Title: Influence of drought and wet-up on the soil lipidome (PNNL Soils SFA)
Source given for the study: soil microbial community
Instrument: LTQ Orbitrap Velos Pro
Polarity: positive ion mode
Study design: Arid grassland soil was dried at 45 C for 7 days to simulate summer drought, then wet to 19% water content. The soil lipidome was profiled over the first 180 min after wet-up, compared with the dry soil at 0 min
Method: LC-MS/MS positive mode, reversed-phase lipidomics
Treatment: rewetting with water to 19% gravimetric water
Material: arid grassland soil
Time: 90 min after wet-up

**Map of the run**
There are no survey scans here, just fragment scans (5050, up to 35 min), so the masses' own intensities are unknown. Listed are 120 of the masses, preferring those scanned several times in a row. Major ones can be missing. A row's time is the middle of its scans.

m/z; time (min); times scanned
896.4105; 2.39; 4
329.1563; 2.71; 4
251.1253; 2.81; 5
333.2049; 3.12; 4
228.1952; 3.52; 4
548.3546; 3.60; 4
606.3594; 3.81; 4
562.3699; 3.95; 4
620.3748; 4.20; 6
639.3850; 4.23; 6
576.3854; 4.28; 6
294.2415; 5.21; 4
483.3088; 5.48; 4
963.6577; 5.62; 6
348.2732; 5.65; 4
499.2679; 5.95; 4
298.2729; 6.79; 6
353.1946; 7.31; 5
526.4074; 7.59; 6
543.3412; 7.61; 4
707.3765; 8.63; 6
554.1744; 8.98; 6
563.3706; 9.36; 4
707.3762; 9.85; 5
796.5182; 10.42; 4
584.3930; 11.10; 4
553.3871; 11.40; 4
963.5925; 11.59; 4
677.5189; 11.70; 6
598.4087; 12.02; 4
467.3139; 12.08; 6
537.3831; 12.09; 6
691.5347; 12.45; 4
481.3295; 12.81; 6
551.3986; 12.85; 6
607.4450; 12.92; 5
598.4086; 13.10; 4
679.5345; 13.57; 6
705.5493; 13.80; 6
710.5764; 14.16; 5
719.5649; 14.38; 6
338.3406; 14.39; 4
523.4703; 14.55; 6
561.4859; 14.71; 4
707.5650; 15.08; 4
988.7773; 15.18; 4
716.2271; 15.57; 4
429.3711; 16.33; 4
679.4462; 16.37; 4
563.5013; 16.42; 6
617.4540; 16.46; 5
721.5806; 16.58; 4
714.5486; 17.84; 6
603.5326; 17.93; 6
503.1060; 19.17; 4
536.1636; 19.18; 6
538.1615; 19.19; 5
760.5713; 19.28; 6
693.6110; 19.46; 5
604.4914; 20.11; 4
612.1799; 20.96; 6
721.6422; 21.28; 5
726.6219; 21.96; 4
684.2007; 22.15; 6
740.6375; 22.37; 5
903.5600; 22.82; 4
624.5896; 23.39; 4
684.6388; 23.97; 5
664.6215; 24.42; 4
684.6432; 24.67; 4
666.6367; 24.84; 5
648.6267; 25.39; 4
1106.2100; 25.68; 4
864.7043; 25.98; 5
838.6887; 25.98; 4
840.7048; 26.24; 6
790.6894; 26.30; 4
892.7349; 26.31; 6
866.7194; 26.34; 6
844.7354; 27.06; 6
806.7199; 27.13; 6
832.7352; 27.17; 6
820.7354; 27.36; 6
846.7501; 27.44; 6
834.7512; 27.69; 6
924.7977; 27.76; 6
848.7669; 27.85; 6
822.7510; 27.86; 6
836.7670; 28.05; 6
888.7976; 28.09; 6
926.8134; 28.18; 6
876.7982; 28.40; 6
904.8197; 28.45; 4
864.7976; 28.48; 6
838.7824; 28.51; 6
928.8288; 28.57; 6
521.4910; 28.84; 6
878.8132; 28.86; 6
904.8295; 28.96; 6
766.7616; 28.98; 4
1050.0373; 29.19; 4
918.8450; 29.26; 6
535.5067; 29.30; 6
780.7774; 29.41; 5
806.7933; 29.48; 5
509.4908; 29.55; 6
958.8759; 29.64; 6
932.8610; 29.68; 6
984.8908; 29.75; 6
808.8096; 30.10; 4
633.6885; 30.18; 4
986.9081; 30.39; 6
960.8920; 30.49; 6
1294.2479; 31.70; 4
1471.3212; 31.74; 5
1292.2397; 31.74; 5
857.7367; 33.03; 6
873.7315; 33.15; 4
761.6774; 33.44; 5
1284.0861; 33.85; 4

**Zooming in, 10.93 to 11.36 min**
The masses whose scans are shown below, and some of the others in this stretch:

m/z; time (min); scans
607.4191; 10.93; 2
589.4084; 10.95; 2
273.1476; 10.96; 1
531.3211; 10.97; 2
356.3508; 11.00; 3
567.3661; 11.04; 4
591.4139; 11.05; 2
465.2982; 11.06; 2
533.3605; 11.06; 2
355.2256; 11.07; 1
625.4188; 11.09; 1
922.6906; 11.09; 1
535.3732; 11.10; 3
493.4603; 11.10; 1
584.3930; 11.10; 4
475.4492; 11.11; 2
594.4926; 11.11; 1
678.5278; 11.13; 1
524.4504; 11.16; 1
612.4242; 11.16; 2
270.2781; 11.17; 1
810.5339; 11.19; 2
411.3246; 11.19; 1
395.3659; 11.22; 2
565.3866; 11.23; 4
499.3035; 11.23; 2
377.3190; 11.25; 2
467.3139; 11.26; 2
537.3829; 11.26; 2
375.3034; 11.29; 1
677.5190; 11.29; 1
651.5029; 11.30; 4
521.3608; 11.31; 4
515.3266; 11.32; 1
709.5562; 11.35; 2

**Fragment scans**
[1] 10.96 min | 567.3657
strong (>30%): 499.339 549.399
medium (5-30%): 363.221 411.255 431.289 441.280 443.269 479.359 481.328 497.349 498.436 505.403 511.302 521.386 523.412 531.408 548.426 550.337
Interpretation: Tentative composition C35H51O6+. This scan alone may not settle the call. Much of the strong signal is not assigned to this ion.

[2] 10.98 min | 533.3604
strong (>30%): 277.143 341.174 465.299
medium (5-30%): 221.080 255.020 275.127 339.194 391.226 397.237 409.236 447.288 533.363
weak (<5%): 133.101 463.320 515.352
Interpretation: Tentative composition C35H49O4+.
Fragment ions: m/z 533.363 C35H49O4+ precursor; m/z 515.352 C35H47O3+ loss of H2O; m/z 465.299 C30H41O4+ loss of C5H8; m/z 463.320 C31H43O3+ loss of C4H6O; m/z 447.288 C30H39O3+ loss of C5H10O; m/z 409.236 C26H33O4+ loss of C9H16; m/z 397.237 C25H33O4+ loss of C10H16; m/z 391.226 C26H31O3+ loss of C9H18O; m/z 341.174 C21H25O4+ loss of C14H24; m/z 339.194 C22H27O3+ loss of C13H22O; m/z 277.143 C16H21O4+; m/z 275.127 C16H19O4+; m/z 221.080 C12H13O4+; m/z 133.101 C10H13+

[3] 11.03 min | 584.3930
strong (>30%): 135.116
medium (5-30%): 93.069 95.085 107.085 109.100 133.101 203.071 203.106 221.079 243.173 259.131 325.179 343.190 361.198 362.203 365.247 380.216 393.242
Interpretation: Tentative composition C35H54NO6+. Another ion of the same compound would help confirm this.
Fragment ions: m/z 393.242 C26H33O3+ loss of C9H21NO3; m/z 365.247 C25H33O2+; m/z 361.198 C21H29O5+; m/z 343.190 C21H27O4+; m/z 325.179 C21H25O3+; m/z 259.131 C16H19O3+; m/z 243.173 C17H23O+; m/z 221.079 C12H13O4+; m/z 203.106 C13H15O2+; m/z 135.116 C10H15+; m/z 133.101 C10H13+; m/z 109.100 C8H13+; m/z 107.085 C8H11+; m/z 95.085 C7H11+; m/z 93.069 C7H9+

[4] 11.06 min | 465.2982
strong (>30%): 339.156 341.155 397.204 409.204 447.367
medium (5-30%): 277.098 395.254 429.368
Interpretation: Tentative composition C30H41O4+. This scan alone may not settle the call. Much of the strong signal is not assigned to this ion.

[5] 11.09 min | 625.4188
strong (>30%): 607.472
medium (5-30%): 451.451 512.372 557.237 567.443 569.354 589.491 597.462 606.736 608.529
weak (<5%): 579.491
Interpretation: Tentative composition C37H57N2O6+. This scan alone may not settle the call. Much of the strong signal is not assigned to this ion.

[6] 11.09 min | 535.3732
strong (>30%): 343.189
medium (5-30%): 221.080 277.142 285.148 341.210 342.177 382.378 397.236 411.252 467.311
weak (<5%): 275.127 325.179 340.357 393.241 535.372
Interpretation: Tentative composition C35H51O4+.
Fragment ions: m/z 535.372 C35H51O4+ precursor; m/z 411.252 C26H35O4+ loss of C9H16; m/z 397.236 C25H33O4+ loss of C10H18; m/z 393.241 C26H33O3+ loss of C9H18O; m/z 343.189 C21H27O4+ loss of C14H24; m/z 341.210 C22H29O3+ loss of C13H22O; m/z 325.179 C21H25O3+; m/z 285.148 C18H21O3+; m/z 277.142 C16H21O4+; m/z 275.127 C16H19O4+; m/z 221.080 C12H13O4+

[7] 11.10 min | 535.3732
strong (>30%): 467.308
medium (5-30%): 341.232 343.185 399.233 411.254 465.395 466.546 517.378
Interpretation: Tentative composition C35H51O4+. This scan alone may not settle the call. Much of the strong signal is not assigned to this ion.

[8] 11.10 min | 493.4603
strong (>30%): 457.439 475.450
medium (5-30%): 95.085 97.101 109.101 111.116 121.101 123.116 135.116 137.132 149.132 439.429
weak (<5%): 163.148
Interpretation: Tentative composition C32H61O3+.
Fragment ions: m/z 475.450 C32H59O2+ loss of H2O; m/z 457.439 C32H57O+ loss of 2 H2O; m/z 439.429 C32H55+ loss of 3 H2O; m/z 163.148 C12H19+; m/z 149.132 C11H17+; m/z 137.132 C10H17+; m/z 135.116 C10H15+; m/z 123.116 C9H15+; m/z 121.101 C9H13+; m/z 111.116 C8H15+; m/z 109.101 C8H13+; m/z 97.101 C7H13+; m/z 95.085 C7H11+

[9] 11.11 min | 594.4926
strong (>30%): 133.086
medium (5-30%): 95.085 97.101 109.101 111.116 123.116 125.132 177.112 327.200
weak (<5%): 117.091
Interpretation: Tentatively CCCCCCCCC=CCCCCCCCCOCCOCCOCCOCCOCCOCCOCCO or a related isomer (C32H64O8, [M+NH4]+).
Fragment ions: m/z 327.200 C14H31O8+; m/z 125.132 C9H17+; m/z 123.116 C9H15+; m/z 117.091 C6H13O2+; m/z 111.116 C8H15+; m/z 109.101 C8H13+; m/z 97.101 C7H13+; m/z 95.085 C7H11+

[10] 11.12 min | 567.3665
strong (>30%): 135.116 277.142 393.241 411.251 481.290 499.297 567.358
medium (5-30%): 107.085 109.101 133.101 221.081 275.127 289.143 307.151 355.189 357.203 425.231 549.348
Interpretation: By mass alone: 135.116 C10H15+, 133.101 C10H13+, 109.101 C8H13+, 107.085 C8H11+.

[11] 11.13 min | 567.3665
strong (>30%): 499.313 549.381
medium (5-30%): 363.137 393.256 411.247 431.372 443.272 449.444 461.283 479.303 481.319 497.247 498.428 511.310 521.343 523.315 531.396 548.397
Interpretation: Tentative composition C35H51O6+. This scan alone may not settle the call. Much of the strong signal is not assigned to this ion.

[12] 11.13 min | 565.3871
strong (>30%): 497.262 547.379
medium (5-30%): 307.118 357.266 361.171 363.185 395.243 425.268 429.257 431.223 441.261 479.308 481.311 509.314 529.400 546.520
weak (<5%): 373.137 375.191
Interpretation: Tentative composition C36H53O5+. This scan alone may not settle the call. Much of the strong signal is not assigned to this ion.

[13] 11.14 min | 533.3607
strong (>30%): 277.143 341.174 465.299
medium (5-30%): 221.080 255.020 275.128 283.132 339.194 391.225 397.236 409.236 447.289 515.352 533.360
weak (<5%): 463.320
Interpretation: Tentative composition C35H49O4+.
Fragment ions: m/z 533.360 C35H49O4+ precursor; m/z 515.352 C35H47O3+ loss of H2O; m/z 465.299 C30H41O4+ loss of C5H8; m/z 463.320 C31H43O3+ loss of C4H6O; m/z 447.289 C30H39O3+ loss of C5H10O; m/z 409.236 C26H33O4+ loss of C9H16; m/z 397.236 C25H33O4+ loss of C10H16; m/z 391.225 C26H31O3+ loss of C9H18O; m/z 341.174 C21H25O4+ loss of C14H24; m/z 339.194 C22H27O3+ loss of C13H22O; m/z 283.132 C18H19O3+; m/z 277.143 C16H21O4+; m/z 275.128 C16H19O4+; m/z 221.080 C12H13O4+

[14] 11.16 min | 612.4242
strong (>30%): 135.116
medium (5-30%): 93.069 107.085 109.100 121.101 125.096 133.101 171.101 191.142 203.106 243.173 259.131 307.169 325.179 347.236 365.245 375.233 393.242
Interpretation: Formula candidates: C37H58NO6+, score 0.80. Under C37H58NO6+: peaks explained: 393.242 C26H33O3+, 365.245 C25H33O2+, 347.236 C25H31O+, 325.179 C21H25O3+, 307.169 C21H23O2+, 259.131 C16H19O3+, 243.173 C17H23O+, 203.106 C13H15O2+, 191.142 C13H19O+, 171.101 C9H15O3+, 135.116 C10H15+, 133.101 C10H13+, 125.096 C8H13O+, 121.101 C9H13+, 109.100 C8H13+, 107.085 C8H11+, 93.069 C7H9+.

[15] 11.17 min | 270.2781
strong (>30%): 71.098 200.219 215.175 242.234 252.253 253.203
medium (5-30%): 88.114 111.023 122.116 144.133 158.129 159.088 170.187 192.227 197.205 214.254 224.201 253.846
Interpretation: Tentative composition C17H36NO+. Much of the strong signal is not assigned to this ion.

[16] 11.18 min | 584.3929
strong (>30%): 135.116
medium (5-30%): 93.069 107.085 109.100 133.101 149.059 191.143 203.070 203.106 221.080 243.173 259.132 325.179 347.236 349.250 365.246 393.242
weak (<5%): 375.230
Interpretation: Tentative composition C35H54NO6+. Another ion of the same compound would help confirm this.
Fragment ions: m/z 393.242 C26H33O3+ loss of C9H21NO3; m/z 365.246 C25H33O2+; m/z 349.250 C25H33O+; m/z 347.236 C25H31O+; m/z 325.179 C21H25O3+; m/z 259.132 C16H19O3+; m/z 243.173 C17H23O+; m/z 221.080 C12H13O4+; m/z 203.106 C13H15O2+; m/z 203.070 C12H11O3+; m/z 191.143 C13H19O+; m/z 149.059 C9H9O2+; m/z 135.116 C10H15+; m/z 133.101 C10H13+; m/z 109.100 C8H13+; m/z 107.085 C8H11+; m/z 93.069 C7H9+

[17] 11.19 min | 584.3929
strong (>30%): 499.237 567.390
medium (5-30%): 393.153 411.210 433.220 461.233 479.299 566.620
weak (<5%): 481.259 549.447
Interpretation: Tentative composition C35H54NO6+. Another ion of the same compound would help confirm this. Much of the strong signal is not assigned to this ion.

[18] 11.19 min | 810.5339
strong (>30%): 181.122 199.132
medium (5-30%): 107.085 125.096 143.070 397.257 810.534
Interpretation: Tentatively CCC1CC2CCC(O2)C(C)C(=O)OC(C(C)C)CC2CCC(O2)C(C)C(=O)OC(CC)CC2CCC(O2)C(C)C(=O)OC(C)CC2CCC(O2)C(C)C(=O)O1 or a related isomer (C44H72O12, [M+NH4]+).
Fragment ions: m/z 810.534 C44H76NO12+ precursor; m/z 397.257 C22H37O6+; m/z 199.132 C11H19O3+; m/z 181.122 C11H17O2+; m/z 143.070 C7H11O3+; m/z 125.096 C8H13O+; m/z 107.085 C8H11+

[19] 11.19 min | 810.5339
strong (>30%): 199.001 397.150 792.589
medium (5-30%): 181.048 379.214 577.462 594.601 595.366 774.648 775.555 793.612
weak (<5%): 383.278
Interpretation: The ion is C44H76NO12+. This scan alone may not settle the call.
Fragment ions: m/z 595.366 C29H55O12+; m/z 397.150 C22H23NO6+•; m/z 383.278 C22H39O5+; m/z 181.048 C9H9O4+

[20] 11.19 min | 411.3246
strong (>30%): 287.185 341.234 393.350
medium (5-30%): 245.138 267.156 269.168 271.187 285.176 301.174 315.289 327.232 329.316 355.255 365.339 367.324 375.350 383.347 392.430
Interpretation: Tentative composition C28H43O2+. This scan alone may not settle the call. Much of the strong signal is not assigned to this ion.

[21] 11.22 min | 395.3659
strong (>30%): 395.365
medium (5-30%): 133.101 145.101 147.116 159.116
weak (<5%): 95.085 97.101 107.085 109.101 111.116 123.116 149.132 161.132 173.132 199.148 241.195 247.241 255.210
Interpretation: Tentative composition C29H47+.
Ranked candidates: 19% Ikshusterol, CCC(CCC(C)C1CCC2C3C(O)C=C4CC(O)CCC4(C)C3CCC12C)C(C)C as [M+H-2H2O]+; 4% Stigmast-4-ene-3,6-diol, CCC(CCC(C)C1CCC2C3CC(O)C4=CC(O)CCC4(C)C3CCC12C)C(C)C as [M+H-2H2O]+; 4% CCC(CCC(C)C1CCC2C3C=CC4=CC=CCC4(C)C3CCC12C)C(C)C as [M+H]+; 73% none of these
Fragment ions: m/z 395.365 C29H47+ precursor; m/z 255.210 C19H27+ loss of C10H20; m/z 247.241 C18H31+ loss of C11H16; m/z 241.195 C18H25+ loss of C11H22; m/z 199.148 C15H19+ loss of C14H28; m/z 173.132 C13H17+; m/z 161.132 C12H17+; m/z 159.116 C12H15+; m/z 149.132 C11H17+; m/z 147.116 C11H15+; m/z 145.101 C11H13+; m/z 133.101 C10H13+; m/z 123.116 C9H15+; m/z 111.116 C8H15+; m/z 109.101 C8H13+; m/z 107.085 C8H11+; m/z 97.101 C7H13+; m/z 95.085 C7H11+

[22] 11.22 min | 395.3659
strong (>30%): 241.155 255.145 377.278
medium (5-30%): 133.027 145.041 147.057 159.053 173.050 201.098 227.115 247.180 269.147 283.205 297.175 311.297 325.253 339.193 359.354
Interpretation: Tentative composition C29H47+. This scan alone may not settle the call. Much of the strong signal is not assigned to this ion.

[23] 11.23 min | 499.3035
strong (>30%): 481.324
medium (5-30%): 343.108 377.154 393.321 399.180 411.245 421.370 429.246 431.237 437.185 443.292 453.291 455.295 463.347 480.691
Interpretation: The ion is C30H43O6+. This scan alone may not settle the call. Much of the strong signal is not assigned to this ion.

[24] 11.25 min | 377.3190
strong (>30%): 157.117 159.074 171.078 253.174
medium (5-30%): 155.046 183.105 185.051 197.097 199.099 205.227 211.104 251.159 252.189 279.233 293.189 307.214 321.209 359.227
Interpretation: Tentative composition C28H41+. This scan alone may not settle the call. Much of the strong signal is not assigned to this ion.

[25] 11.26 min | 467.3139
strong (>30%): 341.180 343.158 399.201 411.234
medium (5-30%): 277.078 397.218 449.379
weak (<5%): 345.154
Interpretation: Tentative composition C30H43O4+. This scan alone may not settle the call. Much of the strong signal is not assigned to this ion.

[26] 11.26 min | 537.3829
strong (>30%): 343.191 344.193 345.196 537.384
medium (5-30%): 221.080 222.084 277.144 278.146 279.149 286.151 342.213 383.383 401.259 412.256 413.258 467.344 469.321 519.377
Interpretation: Tentative composition C35H51O4+. The selected precursor is its M+2 isotope peak.

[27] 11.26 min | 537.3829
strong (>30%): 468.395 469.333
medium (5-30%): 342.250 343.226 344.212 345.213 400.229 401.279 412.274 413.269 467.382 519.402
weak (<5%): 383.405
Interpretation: Tentative composition C35H51O4+. The selected precursor is its M+2 isotope peak.

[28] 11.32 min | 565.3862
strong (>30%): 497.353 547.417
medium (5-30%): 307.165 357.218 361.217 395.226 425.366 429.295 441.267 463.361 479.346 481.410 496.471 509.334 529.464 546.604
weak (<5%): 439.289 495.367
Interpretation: Tentative composition C36H53O5+. This scan alone may not settle the call. Much of the strong signal is not assigned to this ion.

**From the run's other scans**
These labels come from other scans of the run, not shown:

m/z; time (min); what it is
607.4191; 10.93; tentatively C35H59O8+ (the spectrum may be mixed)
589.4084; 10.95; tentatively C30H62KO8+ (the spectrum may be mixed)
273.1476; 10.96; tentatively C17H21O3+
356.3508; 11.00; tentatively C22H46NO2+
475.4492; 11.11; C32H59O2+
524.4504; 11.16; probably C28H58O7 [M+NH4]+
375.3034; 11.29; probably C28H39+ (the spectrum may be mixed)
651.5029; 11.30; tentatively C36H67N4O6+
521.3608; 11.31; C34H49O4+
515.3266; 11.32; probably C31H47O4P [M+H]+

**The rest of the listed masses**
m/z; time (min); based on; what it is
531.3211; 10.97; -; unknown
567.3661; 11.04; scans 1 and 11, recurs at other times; tentatively C35H51O6+ (the spectrum may be mixed) (perhaps background, or a peak's tail)
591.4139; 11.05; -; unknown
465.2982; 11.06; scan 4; tentatively C30H41O4+ (the spectrum may be mixed)
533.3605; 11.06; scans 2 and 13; tentatively C35H49O4+
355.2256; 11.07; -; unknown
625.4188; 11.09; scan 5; tentatively C37H57N2O6+ (the spectrum may be mixed)
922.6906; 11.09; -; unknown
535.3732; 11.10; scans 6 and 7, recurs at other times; tentatively C35H51O4+ (perhaps background, or a peak's tail)
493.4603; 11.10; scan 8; tentatively C32H61O3+
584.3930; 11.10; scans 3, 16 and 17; tentatively C35H54NO6+
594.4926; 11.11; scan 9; tentatively CCCCCCCCC=CCCCCCCCCOCCOCCOCCOCCOCCOCCOCCO or an isomer, C32H64O8 [M+NH4]+, usually a lab contaminant
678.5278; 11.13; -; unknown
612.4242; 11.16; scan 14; unknown
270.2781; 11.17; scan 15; tentatively C17H36NO+ (the spectrum may be mixed)
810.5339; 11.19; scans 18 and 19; tentatively CCC1CC2CCC(O2)C(C)C(=O)OC(C(C)C)CC2CCC(O2)C(C)C(=O)OC(CC)CC2CCC(O2)C(C)C(=O)OC(C)CC2CCC(O2)C(C)C(=O)O1 or an isomer, C44H72O12 [M+NH4]+
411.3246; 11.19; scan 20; tentatively C28H43O2+ (the spectrum may be mixed)
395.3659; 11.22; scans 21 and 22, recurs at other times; tentatively C29H47+ (perhaps background, or a peak's tail)
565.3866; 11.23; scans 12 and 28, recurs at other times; tentatively C36H53O5+ (the spectrum may be mixed) (perhaps background, or a peak's tail)
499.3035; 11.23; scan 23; probably C30H43O6+ (the spectrum may be mixed)
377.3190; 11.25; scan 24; tentatively C28H41+ (the spectrum may be mixed)
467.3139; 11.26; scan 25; tentatively C30H43O4+ (the spectrum may be mixed)
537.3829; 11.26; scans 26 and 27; perhaps an isotope peak of C35H51O4+
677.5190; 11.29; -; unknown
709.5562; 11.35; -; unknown